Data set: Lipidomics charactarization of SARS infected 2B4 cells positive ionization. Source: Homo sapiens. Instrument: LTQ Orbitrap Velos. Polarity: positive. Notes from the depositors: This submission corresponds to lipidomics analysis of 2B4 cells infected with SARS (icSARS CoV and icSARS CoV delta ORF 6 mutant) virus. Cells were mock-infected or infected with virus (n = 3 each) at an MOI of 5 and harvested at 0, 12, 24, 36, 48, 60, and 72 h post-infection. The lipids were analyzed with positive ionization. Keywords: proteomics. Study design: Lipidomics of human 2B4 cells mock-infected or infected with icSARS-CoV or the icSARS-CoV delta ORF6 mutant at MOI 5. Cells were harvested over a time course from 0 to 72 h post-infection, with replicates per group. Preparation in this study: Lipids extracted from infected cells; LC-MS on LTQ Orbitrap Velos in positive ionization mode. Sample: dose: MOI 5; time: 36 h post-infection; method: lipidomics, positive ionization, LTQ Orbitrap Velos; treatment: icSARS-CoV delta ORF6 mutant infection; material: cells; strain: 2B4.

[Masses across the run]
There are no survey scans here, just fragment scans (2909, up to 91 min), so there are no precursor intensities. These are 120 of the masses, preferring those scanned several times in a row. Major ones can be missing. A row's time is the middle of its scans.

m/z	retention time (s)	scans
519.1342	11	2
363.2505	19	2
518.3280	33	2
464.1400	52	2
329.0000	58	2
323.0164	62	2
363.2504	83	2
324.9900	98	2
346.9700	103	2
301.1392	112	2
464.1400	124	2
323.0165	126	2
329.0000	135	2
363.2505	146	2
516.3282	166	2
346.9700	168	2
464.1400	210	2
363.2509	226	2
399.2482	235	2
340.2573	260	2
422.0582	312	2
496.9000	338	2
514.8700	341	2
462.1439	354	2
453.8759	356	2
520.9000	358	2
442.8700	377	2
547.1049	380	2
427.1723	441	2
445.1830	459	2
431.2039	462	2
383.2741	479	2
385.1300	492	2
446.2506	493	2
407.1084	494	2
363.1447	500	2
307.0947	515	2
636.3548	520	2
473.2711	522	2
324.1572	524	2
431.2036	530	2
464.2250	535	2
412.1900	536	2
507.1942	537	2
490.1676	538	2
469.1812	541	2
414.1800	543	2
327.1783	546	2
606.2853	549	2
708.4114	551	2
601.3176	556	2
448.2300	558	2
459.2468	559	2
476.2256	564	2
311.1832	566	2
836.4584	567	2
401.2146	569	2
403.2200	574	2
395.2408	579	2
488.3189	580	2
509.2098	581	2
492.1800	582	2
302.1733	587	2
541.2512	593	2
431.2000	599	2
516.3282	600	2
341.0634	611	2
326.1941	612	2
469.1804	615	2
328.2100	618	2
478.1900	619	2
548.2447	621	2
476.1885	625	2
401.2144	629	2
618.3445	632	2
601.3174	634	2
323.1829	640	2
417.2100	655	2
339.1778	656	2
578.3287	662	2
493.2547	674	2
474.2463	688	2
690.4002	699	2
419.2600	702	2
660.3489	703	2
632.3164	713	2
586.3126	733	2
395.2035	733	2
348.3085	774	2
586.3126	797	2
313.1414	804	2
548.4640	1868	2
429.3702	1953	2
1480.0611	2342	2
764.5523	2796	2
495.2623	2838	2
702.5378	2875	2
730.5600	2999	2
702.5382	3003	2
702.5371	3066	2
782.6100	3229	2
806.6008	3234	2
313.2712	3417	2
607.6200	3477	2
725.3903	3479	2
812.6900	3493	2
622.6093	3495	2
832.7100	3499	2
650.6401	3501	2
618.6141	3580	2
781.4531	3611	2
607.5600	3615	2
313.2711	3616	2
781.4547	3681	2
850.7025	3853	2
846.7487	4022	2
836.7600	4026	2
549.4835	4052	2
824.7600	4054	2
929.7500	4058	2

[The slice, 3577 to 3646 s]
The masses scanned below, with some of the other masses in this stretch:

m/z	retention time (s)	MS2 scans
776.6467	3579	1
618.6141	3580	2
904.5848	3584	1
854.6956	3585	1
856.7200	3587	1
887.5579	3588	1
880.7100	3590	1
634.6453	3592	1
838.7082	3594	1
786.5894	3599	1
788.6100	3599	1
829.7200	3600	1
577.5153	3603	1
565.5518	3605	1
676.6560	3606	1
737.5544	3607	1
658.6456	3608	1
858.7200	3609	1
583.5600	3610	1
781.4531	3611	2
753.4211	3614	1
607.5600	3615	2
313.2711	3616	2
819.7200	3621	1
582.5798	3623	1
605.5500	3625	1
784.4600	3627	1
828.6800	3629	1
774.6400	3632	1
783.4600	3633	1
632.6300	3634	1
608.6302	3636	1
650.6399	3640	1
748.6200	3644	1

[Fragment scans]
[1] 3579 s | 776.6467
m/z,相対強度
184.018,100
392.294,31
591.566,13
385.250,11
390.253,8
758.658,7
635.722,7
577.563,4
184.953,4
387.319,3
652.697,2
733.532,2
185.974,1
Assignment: Tentative composition C44H91NO7P+. This scan alone may not settle the call. Much of the strong signal is not assigned to this ion.

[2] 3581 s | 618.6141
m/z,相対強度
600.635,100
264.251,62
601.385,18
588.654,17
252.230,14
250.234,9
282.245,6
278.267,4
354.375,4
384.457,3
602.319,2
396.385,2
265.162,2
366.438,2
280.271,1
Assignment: The ion is C41H80NO2+. This scan alone may not settle the call. Much of the strong signal is not assigned to this ion.

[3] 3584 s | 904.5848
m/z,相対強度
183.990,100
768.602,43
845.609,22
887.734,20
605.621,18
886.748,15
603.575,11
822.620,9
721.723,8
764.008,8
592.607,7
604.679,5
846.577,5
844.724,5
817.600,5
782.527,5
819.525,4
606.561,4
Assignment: A weak lead: PI 38:4, C47H83O13P, [M+NH4]+. This scan alone may not settle the call.
Peak formulas, by exact mass: 846.577: C45H85NO11P+ (C2H2O2 lost); 782.527: C43H77NO9P+; 605.621: C41H81O2+

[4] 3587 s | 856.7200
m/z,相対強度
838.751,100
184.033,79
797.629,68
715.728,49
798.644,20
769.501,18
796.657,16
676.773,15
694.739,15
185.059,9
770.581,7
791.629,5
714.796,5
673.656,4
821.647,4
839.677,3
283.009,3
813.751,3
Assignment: Tentative composition C50H98NO9+. This scan alone may not settle the call. Much of the strong signal is not assigned to this ion.

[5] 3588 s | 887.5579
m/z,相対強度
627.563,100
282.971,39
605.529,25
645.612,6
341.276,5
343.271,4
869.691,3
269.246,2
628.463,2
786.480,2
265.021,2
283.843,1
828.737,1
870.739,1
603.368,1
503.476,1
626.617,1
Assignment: Ion C45H85NaO13P+, likely [M+Na]+ of C45H85O13P; structure open. This scan alone may not settle the call.
Peak formulas, by exact mass: 341.276: C22H38NaO+

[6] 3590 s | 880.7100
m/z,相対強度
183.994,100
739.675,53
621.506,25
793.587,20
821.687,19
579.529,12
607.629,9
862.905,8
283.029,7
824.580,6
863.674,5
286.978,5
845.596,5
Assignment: Tentative composition C52H99NO7P+. This scan alone may not settle the call.

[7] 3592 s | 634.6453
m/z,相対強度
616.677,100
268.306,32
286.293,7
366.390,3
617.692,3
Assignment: The ion is C42H84NO2+. This scan alone may not settle the call. Much of the strong signal is not assigned to this ion.

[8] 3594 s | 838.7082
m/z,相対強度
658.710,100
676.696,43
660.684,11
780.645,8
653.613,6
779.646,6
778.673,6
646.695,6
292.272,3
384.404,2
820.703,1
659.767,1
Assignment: The ion is C50H96NO8+. This scan alone may not settle the call.

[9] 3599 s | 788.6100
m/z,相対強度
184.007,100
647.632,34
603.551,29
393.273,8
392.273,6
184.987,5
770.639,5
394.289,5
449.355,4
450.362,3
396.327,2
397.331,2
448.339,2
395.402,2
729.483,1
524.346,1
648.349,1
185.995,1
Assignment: Tentative composition C44H87NO8P+. This scan alone may not settle the call.

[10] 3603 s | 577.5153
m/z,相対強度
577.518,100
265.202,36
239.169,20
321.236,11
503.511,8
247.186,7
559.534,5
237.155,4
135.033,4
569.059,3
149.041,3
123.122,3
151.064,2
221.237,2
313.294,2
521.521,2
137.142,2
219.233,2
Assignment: The ion is C37H69O4+. This scan alone may not settle the call.

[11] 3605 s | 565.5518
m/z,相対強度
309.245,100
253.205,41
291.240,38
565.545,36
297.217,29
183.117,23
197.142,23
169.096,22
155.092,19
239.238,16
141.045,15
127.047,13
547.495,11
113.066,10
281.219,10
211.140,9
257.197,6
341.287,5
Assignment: Tentative composition C37H73O3+. Another ion of the same compound would help confirm this. Much of the strong signal is not assigned to this ion.

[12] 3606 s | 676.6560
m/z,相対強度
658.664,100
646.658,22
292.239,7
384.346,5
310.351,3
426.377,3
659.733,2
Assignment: The ion is C44H86NO3+. This scan alone may not settle the call. Much of the strong signal is not assigned to this ion.

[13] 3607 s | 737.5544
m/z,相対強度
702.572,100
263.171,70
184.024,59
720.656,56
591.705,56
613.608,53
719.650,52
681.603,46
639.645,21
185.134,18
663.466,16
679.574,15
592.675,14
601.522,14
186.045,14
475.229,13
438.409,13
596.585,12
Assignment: Tentative composition C42H78N2O6P+. This scan alone may not settle the call.

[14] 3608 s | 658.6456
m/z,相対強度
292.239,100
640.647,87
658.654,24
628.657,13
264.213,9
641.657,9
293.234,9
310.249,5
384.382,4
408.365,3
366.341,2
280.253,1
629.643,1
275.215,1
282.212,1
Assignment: Tentative composition C44H84NO2+. This scan alone may not settle the call.

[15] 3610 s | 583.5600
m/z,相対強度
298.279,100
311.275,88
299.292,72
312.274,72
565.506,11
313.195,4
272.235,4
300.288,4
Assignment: Tentative composition C37H75O4+. This scan alone may not settle the call.

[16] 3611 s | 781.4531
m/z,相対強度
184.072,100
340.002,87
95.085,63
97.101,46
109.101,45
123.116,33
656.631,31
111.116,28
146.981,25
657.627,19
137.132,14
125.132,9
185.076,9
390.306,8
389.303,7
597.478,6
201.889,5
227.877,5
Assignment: Low-mass fragments fit 125.132 C9H17+, 111.116 C8H15+, 97.101 C7H13+.

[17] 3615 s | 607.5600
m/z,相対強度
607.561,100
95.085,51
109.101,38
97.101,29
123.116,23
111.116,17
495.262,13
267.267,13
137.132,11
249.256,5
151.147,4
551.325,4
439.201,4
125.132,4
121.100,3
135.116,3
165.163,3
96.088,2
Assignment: The ion is C39H75O4+. Class: Glycerolipids.
Peak formulas, by exact mass: 607.561: C39H75O4+ (precursor); 267.267: C18H35O+; 249.256: C18H33+; 165.163: C12H21+; 151.147: C11H19+; 137.132: C10H17+; 135.116: C10H15+; 125.132: C9H17+; 123.116: C9H15+; 121.100: C9H13+; 111.116: C8H15+; 109.101: C8H13+; 97.101: C7H13+; 95.085: C7H11+

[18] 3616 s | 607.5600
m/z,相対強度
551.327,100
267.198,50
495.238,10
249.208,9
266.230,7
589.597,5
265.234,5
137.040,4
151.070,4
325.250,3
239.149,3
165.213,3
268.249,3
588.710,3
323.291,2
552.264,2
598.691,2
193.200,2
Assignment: The ion is C39H75O4+. This scan alone may not settle the call.

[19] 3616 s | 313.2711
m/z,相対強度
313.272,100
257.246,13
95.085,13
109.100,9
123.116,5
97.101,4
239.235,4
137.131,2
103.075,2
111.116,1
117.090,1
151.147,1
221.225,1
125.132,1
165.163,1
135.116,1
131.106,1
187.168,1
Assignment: Tentative composition C19H37O3+. This scan alone may not settle the call.
Peak formulas, by exact mass: 313.272: C19H37O3+ (precursor); 257.246: C16H33O2+ (C3H4O lost); 239.235: C16H31O+ (C3H6O2 lost); 221.225: C16H29+ (C3H8O3 lost); 187.168: C11H23O2+; 165.163: C12H21+; 151.147: C11H19+; 137.131: C10H17+; 135.116: C10H15+; 131.106: C7H15O2+; 125.132: C9H17+; 123.116: C9H15+; 117.090: C6H13O2+; 111.116: C8H15+; 109.100: C8H13+; 103.075: C5H11O2+; 97.101: C7H13+; 95.085: C7H11+

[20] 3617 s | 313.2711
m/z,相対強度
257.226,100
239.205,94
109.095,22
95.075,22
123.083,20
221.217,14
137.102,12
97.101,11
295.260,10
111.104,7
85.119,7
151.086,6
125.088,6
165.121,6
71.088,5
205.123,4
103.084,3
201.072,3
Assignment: Tentative composition C19H37O3+. Much of the strong signal is not assigned to this ion.

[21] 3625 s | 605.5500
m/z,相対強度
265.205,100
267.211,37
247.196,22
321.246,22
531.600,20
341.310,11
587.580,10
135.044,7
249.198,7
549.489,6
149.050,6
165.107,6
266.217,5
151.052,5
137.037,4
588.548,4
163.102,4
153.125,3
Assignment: Tentative composition C39H73O4+. This scan alone may not settle the call.

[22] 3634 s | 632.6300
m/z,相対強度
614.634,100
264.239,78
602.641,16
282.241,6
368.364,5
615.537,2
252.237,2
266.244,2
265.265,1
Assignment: The ion is C42H82NO2+. This scan alone may not settle the call. Much of the strong signal is not assigned to this ion.

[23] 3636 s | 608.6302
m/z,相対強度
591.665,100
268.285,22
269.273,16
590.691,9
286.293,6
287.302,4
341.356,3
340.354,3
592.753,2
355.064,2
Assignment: The ion is C40H82NO2+. This scan alone may not settle the call. Much of the strong signal is not assigned to this ion.

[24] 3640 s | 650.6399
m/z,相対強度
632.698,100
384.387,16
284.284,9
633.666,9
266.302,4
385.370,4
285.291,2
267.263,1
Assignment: Tentative composition C42H84NO3+.

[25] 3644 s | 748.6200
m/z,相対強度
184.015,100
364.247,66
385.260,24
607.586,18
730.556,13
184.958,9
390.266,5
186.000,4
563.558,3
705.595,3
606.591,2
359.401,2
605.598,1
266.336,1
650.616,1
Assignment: Candidate ion formulas, none certain: C49H82NO4+ 0.22.

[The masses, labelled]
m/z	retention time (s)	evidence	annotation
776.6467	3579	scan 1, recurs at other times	tentatively C44H91NO7P+ (the spectrum may be mixed) (perhaps background, or a peak's tail)
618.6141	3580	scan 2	probably C41H80NO2+ (the spectrum may be mixed)
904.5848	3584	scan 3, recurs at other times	tentatively PI 38:4, C47H83O13P [M+NH4]+ (perhaps background, or a peak's tail)
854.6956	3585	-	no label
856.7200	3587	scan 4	tentatively C50H98NO9+ (the spectrum may be mixed)
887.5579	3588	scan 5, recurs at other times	probably C45H85O13P [M+Na]+ (perhaps background, or a peak's tail)
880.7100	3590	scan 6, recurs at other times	tentatively C52H99NO7P+ (perhaps background, or a peak's tail)
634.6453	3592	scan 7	probably C42H84NO2+ (the spectrum may be mixed)
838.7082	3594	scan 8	probably C50H96NO8+
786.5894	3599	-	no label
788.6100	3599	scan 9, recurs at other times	tentatively C44H87NO8P+ (perhaps background, or a peak's tail)
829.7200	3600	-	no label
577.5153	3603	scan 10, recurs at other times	probably C37H69O4+ (perhaps background, or a peak's tail)
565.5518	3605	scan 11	tentatively C37H73O3+ (the spectrum may be mixed)
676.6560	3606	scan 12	probably C44H86NO3+ (the spectrum may be mixed)
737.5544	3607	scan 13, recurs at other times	tentatively C42H78N2O6P+ (perhaps background, or a peak's tail)
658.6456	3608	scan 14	tentatively C44H84NO2+
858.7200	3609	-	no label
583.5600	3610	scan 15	tentatively C37H75O4+
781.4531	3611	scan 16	no label
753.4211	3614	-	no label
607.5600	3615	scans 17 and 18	C39H75O4+
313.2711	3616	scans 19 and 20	tentatively C19H37O3+
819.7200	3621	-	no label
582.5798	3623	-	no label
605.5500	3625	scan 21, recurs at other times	tentatively C39H73O4+ (perhaps background, or a peak's tail)
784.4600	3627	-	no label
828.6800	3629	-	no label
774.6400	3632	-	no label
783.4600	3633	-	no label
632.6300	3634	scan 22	probably C42H82NO2+ (the spectrum may be mixed)
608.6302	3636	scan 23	probably C40H82NO2+ (the spectrum may be mixed)
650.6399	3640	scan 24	tentatively C42H84NO3+
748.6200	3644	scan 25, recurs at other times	no label (perhaps background, or a peak's tail)